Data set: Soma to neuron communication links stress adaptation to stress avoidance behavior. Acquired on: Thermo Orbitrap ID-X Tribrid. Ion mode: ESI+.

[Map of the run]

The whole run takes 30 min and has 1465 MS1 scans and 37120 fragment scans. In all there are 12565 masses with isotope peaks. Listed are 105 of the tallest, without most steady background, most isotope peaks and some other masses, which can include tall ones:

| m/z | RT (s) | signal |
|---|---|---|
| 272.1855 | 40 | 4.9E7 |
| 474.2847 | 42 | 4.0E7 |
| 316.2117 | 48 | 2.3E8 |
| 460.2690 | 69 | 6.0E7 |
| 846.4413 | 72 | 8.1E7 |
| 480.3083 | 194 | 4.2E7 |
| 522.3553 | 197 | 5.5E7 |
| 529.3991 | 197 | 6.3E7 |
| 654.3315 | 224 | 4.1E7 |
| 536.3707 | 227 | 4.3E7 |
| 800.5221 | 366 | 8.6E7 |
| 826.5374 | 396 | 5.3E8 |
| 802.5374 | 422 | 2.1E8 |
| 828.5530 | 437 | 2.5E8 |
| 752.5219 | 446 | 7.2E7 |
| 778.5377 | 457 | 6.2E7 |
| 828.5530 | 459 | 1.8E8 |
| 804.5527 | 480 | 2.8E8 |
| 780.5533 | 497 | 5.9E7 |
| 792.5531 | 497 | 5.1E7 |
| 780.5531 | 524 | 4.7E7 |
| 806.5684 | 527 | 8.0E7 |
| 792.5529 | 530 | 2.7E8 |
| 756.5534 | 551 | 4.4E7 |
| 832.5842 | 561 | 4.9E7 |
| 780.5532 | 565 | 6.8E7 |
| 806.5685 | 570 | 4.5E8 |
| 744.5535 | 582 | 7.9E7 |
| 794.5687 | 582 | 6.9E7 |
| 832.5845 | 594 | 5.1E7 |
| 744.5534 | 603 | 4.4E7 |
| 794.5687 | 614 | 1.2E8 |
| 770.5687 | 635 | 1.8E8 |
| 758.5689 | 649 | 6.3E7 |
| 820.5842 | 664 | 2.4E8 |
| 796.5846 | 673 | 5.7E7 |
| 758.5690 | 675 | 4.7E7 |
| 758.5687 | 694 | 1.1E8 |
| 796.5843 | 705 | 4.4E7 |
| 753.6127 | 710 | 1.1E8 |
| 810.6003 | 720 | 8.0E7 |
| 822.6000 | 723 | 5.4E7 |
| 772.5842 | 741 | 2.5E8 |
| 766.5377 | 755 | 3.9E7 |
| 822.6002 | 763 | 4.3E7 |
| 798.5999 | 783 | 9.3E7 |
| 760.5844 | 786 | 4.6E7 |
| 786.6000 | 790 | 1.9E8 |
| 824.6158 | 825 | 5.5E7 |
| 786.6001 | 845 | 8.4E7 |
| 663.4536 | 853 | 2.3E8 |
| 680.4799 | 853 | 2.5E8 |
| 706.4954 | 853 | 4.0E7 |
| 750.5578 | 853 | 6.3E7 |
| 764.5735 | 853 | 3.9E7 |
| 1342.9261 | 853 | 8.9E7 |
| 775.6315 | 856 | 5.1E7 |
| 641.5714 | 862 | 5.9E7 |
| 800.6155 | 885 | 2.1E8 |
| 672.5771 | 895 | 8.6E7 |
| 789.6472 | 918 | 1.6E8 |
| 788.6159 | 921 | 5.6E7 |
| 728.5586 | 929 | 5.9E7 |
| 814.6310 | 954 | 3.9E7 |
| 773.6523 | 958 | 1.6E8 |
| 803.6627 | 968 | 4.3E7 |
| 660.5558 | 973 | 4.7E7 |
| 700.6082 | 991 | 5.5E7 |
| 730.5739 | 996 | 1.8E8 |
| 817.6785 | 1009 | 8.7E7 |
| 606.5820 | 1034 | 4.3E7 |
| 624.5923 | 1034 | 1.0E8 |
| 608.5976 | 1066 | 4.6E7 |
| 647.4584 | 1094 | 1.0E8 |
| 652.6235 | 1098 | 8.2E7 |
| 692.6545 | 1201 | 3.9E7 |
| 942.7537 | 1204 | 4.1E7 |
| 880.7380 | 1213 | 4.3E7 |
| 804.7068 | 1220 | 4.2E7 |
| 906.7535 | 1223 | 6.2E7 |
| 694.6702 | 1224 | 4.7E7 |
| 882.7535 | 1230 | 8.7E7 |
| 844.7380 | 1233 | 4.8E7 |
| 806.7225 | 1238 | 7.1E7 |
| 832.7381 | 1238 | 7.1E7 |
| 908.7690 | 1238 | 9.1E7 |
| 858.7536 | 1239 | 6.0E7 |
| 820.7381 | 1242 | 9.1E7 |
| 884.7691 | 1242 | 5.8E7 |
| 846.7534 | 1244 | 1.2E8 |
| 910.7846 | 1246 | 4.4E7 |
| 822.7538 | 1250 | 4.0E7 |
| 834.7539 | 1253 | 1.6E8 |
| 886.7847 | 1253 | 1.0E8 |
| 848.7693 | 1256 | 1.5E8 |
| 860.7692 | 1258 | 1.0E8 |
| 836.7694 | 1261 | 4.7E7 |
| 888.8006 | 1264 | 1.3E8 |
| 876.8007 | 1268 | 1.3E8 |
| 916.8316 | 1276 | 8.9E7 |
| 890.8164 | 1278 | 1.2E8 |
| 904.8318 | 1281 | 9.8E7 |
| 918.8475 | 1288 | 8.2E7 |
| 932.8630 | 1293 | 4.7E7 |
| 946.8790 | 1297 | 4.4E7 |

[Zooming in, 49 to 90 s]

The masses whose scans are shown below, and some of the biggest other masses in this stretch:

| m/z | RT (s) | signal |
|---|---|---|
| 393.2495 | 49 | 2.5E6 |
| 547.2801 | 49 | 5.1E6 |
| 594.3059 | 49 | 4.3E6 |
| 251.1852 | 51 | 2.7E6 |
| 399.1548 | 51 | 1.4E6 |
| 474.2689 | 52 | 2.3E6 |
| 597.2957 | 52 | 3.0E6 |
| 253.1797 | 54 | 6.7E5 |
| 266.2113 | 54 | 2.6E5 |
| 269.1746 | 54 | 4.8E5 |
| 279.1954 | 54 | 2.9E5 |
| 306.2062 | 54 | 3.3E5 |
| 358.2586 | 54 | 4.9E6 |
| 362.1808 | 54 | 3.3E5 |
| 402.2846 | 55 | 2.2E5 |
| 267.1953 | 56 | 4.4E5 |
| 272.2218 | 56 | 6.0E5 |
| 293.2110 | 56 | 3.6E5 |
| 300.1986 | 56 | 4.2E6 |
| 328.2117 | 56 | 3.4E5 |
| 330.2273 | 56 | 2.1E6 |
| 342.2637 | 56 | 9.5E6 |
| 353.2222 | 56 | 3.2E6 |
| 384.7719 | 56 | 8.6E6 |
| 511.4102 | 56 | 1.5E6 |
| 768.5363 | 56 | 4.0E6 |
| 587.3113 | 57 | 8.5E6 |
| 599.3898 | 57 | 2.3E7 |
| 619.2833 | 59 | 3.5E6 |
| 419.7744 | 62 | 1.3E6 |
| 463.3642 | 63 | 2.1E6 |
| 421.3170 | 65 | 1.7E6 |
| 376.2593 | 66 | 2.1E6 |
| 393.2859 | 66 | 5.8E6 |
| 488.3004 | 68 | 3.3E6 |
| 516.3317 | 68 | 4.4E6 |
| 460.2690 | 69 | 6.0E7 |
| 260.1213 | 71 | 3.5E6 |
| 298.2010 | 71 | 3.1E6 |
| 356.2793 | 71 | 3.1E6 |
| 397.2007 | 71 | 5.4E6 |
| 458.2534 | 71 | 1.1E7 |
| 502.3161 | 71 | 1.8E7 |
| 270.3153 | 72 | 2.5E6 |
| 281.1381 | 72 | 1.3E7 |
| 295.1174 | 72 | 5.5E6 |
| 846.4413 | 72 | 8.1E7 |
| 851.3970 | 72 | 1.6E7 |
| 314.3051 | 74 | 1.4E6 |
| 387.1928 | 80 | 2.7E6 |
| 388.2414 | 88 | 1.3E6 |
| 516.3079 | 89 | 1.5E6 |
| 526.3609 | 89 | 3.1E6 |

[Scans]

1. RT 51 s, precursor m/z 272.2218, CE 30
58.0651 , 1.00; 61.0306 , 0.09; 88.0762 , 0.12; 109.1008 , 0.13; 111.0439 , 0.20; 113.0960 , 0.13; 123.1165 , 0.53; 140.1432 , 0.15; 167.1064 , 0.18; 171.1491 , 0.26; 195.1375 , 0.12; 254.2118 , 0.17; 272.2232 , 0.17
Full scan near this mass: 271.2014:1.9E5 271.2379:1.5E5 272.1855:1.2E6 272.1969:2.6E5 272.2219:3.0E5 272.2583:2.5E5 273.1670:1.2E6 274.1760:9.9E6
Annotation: Composition C15H30NO3+; not identified further. Estimated probability 0.99.
Peak assignments: 58.0651: C3H8N+; 88.0762: C4H10NO+ (C11H20O2 lost); 109.1008: C8H13+ (C7H17NO3 lost); 111.0439: C6H7O2+; 113.0960: C7H13O+ (C8H17NO2 lost); 123.1165: C9H15+ (C6H15NO3 lost); 140.1432: C9H18N+ (C6H12O3 lost); 195.1375: C12H19O2+; 254.2118: C15H28NO2+ (H2O lost); 272.2232: C15H30NO3+ precursor

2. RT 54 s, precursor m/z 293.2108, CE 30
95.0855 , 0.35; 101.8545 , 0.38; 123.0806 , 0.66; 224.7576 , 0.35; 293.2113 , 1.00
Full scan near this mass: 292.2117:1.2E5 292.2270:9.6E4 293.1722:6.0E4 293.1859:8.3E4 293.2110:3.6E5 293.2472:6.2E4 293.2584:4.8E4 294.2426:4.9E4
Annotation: Ion formula probably C18H29O3+. Estimated probability 0.61.
Ranked candidates: spongosoritin A, CCC=CC(CC)CC1(C)C=C(CC)C(=CC(=O)OC)O1 as [M+H]+ (0.15); CC=CCC(C)C(O)C(C)C(O)CC1OC(=O)C=CC1CC as [M+H-H2O]+ (0.03); not listed (0.82)
Peak assignments: 95.0855: C7H11+ (C11H18O3 lost); 123.0806: C8H11O+ (C10H18O2 lost); 293.2113: C18H29O3+ precursor

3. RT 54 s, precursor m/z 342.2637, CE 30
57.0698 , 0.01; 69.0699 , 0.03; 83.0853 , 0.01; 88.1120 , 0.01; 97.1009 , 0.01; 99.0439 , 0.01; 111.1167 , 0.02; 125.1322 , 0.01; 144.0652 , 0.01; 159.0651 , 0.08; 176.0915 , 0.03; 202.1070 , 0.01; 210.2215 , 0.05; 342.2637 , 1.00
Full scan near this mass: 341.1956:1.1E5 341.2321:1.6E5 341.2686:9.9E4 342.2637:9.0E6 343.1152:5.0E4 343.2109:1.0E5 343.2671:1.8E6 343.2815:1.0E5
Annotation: Composition C19H36NO4+; not identified further. Estimated probability 0.97.
Peak assignments: 57.0698: C4H9+; 69.0699: C5H9+; 83.0853: C6H11+; 88.1120: C5H14N+; 97.1009: C7H13+; 99.0439: C5H7O2+; 111.1167: C8H15+; 125.1322: C9H17+; 144.0652: C6H10NO3+ (C13H26O lost); 159.0651: C7H11O4+ (C12H25N lost); 176.0915: C7H14NO4+ (C12H22 lost); 202.1070: C9H16NO4+ (C10H20 lost); 210.2215: C14H28N+ (C5H8O4 lost); 342.2637: C19H36NO4+ precursor

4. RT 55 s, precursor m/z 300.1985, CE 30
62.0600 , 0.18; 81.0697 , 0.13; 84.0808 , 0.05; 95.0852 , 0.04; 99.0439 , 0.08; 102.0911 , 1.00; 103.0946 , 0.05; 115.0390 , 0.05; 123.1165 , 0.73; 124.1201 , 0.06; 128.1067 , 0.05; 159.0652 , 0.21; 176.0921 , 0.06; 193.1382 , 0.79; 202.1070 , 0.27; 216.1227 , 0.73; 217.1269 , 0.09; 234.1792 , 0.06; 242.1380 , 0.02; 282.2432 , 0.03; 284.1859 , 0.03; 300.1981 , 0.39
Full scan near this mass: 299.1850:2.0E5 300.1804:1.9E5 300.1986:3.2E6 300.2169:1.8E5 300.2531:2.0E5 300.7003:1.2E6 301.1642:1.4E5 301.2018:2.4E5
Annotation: Likely multiply charged ion. This ion alone may not settle the call. Estimated probability 0.90.

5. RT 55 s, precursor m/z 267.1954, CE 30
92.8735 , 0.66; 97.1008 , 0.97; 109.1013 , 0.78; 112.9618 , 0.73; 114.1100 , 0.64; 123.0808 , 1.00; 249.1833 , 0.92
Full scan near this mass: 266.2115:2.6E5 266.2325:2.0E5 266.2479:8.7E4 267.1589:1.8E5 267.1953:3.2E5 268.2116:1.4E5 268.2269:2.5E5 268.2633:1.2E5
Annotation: Ion formula probably C16H27O3+. The spectrum may be mixed.

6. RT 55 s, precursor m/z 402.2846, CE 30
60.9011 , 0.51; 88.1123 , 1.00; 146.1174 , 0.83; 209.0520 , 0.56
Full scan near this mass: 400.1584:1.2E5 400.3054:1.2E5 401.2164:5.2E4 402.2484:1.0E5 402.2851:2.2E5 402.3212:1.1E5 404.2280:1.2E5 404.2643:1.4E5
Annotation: Ion formula probably C21H40NO6+. Estimated probability 0.64.
Peak assignments: 88.1123: C5H14N+; 146.1174: C7H16NO2+

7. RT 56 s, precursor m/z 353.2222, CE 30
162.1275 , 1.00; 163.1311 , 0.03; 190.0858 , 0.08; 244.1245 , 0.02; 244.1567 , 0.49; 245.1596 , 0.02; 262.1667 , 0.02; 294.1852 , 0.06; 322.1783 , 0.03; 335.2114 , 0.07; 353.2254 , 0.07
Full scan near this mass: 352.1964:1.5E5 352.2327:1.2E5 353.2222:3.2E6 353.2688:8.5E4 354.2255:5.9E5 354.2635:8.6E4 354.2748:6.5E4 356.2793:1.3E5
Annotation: Composition C22H29N2O2+; not identified further. Estimated probability 1.00. Class: Oxazinanes.
Peak assignments: 162.1275: C11H16N+ (C11H13NO2 lost); 190.0858: C11H12NO2+ (C11H17N lost); 244.1567: C15H20N2O+•; 294.1852: C20H24NO+ (C2H5NO lost); 335.2114: C22H27N2O+ (H2O lost); 353.2254: C22H29N2O2+ precursor

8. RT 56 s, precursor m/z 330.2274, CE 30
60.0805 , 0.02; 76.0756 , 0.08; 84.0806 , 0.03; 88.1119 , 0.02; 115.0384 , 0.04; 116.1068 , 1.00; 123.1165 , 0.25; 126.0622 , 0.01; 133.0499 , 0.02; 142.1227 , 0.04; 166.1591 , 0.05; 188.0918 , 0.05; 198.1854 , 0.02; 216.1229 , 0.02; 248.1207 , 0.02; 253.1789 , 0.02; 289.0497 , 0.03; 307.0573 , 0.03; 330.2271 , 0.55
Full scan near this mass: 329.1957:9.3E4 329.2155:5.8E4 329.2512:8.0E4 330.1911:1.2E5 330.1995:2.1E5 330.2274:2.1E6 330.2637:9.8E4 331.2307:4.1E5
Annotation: C17H32NO5+; most likely C17H31NO5 as [M+H]+. No structure assigned. Estimated probability 0.95. Class: Fatty Acyls.
Ranked candidates for C17H31NO5 [M+H]+: COCCN1C(C)(C)CC(OC(=O)CCCC(=O)O)CC1(C)C (in silico) (0.09); COCCN1C(C)(C)CC(OC(=O)CCC(=O)OC)CC1(C)C (in silico) (0.06); not listed (0.85)
Peak assignments: 76.0756: C3H10NO+; 116.1068: C6H14NO+; 123.1165: C9H15+; 166.1591: C11H20N+ (C6H12O5 lost); 188.0918: C8H14NO4+ (C9H18O lost); 330.2271: C17H32NO5+ precursor

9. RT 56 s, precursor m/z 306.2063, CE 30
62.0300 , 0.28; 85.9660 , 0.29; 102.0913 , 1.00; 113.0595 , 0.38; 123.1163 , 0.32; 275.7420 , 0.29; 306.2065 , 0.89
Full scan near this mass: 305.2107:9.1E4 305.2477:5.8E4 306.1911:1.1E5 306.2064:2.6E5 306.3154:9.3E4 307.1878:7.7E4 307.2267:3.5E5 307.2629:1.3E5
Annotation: Composition C18H28NO3+; not identified further. Estimated probability 0.99.
Peak assignments: 102.0913: C5H12NO+; 113.0595: C6H9O2+ (C12H19NO lost); 123.1163: C9H15+ (C9H13NO3 lost); 306.2065: C18H28NO3+ precursor

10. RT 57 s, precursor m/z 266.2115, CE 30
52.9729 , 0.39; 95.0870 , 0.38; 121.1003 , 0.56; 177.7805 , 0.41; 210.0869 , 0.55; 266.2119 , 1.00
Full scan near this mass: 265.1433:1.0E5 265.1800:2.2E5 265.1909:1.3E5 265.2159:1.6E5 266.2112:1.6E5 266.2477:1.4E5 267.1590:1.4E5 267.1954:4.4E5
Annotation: Ion formula probably C16H28NO2+. The spectrum may be mixed.

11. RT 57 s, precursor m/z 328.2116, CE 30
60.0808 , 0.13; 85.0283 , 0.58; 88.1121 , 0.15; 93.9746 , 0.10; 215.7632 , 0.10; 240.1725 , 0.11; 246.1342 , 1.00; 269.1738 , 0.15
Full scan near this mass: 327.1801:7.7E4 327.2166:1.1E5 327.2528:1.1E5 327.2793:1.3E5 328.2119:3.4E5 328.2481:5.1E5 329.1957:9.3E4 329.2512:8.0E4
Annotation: Ion formula probably C17H30NO5+. Estimated probability 0.67. Class: Fatty Acyls. The spectrum may be mixed.
Peak assignments: 60.0808: C3H10N+; 85.0283: C4H5O2+; 88.1121: C5H14N+; 269.1738: C15H25O4+ (C2H5NO lost)

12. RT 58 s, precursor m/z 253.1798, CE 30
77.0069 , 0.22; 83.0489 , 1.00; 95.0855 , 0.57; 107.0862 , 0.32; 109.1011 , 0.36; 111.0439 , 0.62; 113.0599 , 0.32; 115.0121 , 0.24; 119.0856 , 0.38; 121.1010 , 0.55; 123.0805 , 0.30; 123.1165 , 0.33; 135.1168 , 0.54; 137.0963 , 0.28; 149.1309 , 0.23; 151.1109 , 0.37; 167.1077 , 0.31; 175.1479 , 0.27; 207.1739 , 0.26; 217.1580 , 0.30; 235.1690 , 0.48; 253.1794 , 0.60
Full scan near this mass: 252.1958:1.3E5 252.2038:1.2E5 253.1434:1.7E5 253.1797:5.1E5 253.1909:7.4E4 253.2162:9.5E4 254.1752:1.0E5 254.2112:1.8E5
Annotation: Composition C15H25O3+; not identified further. Estimated probability 1.00.
Peak assignments: 83.0489: C5H7O+ (C10H18O2 lost); 95.0855: C7H11+ (C8H14O3 lost); 107.0862: C8H11+ (C7H14O3 lost); 109.1011: C8H13+ (C7H12O3 lost); 111.0439: C6H7O2+ (C9H18O lost); 113.0599: C6H9O2+ (C9H16O lost); 119.0856: C9H11+ (C6H14O3 lost); 121.1010: C9H13+ (C6H12O3 lost); 123.0805: C8H11O+ (C7H14O2 lost); 123.1165: C9H15+ (C6H10O3 lost); 135.1168: C10H15+ (C5H10O3 lost); 137.0963: C9H13O+ (C6H12O2 lost); 151.1109: C10H15O+ (C5H10O2 lost); 175.1479: C13H19+ (C2H6O3 lost); 207.1739: C14H23O+ (CH2O2 lost); 217.1580: C15H21O+ (2 H2O lost); 235.1690: C15H23O2+ (H2O lost); 253.1794: C15H25O3+ precursor

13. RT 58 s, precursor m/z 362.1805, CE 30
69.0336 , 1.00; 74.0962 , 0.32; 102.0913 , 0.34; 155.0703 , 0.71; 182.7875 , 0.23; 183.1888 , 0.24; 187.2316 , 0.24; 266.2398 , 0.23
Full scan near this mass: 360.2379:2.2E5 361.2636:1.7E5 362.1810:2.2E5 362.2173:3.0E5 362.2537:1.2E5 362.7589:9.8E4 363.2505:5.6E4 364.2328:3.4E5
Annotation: Composition C16H28NO8+; not identified further. A better scan would help confirm this. Estimated probability 0.97. The spectrum may be mixed.
Peak assignments: 69.0336: C4H5O+; 155.0703: C8H11O3+

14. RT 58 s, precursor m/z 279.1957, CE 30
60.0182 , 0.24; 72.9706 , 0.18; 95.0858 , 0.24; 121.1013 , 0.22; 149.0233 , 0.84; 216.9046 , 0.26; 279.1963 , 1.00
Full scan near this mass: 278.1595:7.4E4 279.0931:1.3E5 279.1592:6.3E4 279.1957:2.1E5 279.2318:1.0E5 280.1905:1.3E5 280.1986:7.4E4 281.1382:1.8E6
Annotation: Ion formula probably C17H27O3+. A better scan would help confirm this. The spectrum may be mixed.

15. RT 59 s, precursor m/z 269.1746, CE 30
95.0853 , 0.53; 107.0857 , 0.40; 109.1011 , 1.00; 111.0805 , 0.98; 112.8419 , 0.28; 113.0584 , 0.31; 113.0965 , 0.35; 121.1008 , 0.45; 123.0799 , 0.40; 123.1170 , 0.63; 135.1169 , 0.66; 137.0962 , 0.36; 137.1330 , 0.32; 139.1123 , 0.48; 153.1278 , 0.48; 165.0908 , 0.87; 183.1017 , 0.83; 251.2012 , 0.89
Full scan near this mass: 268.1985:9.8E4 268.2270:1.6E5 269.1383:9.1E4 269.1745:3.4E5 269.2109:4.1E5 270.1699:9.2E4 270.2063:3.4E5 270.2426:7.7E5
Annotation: Composition C15H25O4+; not identified further. Estimated probability 0.98.
Peak assignments: 95.0853: C7H11+ (C8H14O4 lost); 107.0857: C8H11+ (C7H14O4 lost); 109.1011: C8H13+ (C7H12O4 lost); 111.0805: C7H11O+ (C8H14O3 lost); 113.0965: C7H13O+ (C8H12O3 lost); 121.1008: C9H13+ (C6H12O4 lost); 123.0799: C8H11O+ (C7H14O3 lost); 123.1170: C9H15+ (C6H10O4 lost); 135.1169: C10H15+ (C5H10O4 lost); 137.0962: C9H13O+ (C6H12O3 lost); 137.1330: C10H17+ (C5H8O4 lost); 139.1123: C9H15O+ (C6H10O3 lost); 153.1278: C10H17O+ (C5H8O3 lost); 165.0908: C10H13O2+ (C5H12O2 lost); 183.1017: C10H15O3+ (C5H10O lost)

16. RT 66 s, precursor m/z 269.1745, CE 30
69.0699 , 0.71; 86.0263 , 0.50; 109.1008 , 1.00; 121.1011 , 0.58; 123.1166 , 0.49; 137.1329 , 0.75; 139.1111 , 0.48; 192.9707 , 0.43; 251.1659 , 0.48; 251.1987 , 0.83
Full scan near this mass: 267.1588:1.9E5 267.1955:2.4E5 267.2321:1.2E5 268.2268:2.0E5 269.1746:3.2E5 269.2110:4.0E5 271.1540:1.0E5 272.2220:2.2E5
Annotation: Composition C15H25O4+; not identified further. Estimated probability 0.92.
Peak assignments: 69.0699: C5H9+; 109.1008: C8H13+ (C7H12O4 lost); 121.1011: C9H13+ (C6H12O4 lost); 123.1166: C9H15+ (C6H10O4 lost); 137.1329: C10H17+ (C5H8O4 lost); 139.1111: C9H15O+ (C6H10O3 lost)

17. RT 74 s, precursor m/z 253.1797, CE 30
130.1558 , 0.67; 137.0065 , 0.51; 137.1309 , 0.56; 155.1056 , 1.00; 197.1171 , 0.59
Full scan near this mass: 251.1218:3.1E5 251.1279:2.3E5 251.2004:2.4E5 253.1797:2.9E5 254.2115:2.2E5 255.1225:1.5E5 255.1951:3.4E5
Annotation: Composition C15H25O3+; not identified further. Some main peaks are unassigned, so the spectrum may be mixed.

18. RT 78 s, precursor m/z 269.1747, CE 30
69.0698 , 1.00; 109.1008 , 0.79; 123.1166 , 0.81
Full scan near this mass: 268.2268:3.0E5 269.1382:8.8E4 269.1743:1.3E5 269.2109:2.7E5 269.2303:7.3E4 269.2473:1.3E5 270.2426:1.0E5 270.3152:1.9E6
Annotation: Composition C15H25O4+; not identified further. Estimated probability 0.97.
Peak assignments: 69.0698: C5H9+; 109.1008: C8H13+ (C7H12O4 lost); 123.1166: C9H15+ (C6H10O4 lost)

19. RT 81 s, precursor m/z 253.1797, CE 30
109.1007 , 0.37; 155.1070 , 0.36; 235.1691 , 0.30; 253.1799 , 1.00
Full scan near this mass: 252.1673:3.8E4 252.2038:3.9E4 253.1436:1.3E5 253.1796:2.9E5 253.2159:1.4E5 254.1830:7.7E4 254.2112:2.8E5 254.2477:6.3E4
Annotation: Composition C15H25O3+; not identified further. Estimated probability 1.00.
Ranked candidates for C15H24O3 [M+H]+: 2-cyclopentyl-4-hydroxy-2-(3-methylbutyl)-3H-pyran-6-one, CC(C)CCC1(C2CCCC2)CC(O)=CC(=O)O1 (0.07); CC1=CCC(CC=CC(C)(O)CC(=O)O)C1(C)C (0.03); not listed (0.90)
Peak assignments: 109.1007: C8H13+ (C7H12O3 lost); 155.1070: C9H15O2+ (C6H10O lost); 235.1691: C15H23O2+ (H2O lost); 253.1799: C15H25O3+ precursor

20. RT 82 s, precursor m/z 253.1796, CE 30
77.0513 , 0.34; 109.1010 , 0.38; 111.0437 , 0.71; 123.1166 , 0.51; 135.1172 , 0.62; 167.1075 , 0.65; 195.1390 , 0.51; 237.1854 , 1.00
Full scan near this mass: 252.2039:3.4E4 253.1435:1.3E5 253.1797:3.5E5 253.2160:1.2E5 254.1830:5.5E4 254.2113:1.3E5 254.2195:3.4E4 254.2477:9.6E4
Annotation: Composition C15H25O3+; not identified further.

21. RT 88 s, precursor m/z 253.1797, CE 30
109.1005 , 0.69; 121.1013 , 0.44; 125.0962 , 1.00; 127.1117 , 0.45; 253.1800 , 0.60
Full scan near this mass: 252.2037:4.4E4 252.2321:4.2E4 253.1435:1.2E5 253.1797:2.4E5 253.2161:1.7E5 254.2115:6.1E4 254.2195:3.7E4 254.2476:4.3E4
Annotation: Composition C15H25O3+; not identified further. Estimated probability 0.99.
Ranked candidates for C15H24O3 [M+H]+: Uvidin A, CC1(C)CCCC2(C)C1C(=O)C1OC1(C)C2CO (0.28); C=CCCCC(C)(C)C1(C(=O)OC)CCCC1=O (0.04); not listed (0.68)
Peak assignments: 109.1005: C8H13+ (C7H12O3 lost); 121.1013: C9H13+ (C6H12O3 lost); 125.0962: C8H13O+ (C7H12O2 lost); 127.1117: C8H15O+ (C7H10O2 lost); 253.1800: C15H25O3+ precursor

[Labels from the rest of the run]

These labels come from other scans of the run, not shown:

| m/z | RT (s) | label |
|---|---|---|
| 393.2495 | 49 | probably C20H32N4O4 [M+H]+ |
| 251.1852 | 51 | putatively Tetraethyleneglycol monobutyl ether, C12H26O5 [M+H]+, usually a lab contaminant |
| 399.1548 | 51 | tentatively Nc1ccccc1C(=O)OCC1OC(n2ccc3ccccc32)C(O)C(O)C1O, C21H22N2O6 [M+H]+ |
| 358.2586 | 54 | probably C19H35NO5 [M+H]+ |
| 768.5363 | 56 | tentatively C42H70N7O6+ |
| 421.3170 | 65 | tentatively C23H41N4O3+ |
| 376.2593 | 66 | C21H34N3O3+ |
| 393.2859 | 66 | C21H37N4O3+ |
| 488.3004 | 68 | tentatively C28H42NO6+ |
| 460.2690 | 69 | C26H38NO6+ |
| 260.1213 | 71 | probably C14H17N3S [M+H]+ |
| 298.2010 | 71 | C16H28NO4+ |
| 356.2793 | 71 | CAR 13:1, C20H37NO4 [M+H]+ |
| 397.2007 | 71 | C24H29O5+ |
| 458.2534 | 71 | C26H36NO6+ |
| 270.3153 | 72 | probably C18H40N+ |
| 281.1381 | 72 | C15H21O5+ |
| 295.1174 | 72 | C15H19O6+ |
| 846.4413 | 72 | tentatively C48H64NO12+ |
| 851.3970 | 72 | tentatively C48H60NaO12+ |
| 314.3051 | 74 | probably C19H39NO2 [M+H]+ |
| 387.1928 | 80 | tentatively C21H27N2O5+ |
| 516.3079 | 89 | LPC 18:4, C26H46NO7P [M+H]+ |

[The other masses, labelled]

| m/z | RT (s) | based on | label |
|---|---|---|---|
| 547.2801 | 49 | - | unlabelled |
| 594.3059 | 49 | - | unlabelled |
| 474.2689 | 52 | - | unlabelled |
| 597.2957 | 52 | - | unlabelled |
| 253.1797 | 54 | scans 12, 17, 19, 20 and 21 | C15H25O3+ |
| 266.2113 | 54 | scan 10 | tentatively C16H28NO2+ (the spectrum may be mixed) |
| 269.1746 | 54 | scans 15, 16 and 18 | C15H25O4+ |
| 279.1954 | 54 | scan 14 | tentatively C17H27O3+ (the spectrum may be mixed) |
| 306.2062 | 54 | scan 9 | C18H28NO3+ |
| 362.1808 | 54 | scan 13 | probably C16H28NO8+ (the spectrum may be mixed) |
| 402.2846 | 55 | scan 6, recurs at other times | tentatively C21H40NO6+ (perhaps background, or a peak's tail) |
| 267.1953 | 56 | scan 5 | tentatively C16H27O3+ (the spectrum may be mixed) |
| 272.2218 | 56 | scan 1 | C15H30NO3+ |
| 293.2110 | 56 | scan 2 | tentatively C18H29O3+ |
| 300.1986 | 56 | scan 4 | probably a multiply charged ion |
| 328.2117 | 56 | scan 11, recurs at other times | tentatively C17H30NO5+ (the spectrum may be mixed) (perhaps background, or a peak's tail) |
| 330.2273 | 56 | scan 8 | probably C17H31NO5 [M+H]+ |
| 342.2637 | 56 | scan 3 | C19H36NO4+ |
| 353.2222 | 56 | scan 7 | C22H29N2O2+ |
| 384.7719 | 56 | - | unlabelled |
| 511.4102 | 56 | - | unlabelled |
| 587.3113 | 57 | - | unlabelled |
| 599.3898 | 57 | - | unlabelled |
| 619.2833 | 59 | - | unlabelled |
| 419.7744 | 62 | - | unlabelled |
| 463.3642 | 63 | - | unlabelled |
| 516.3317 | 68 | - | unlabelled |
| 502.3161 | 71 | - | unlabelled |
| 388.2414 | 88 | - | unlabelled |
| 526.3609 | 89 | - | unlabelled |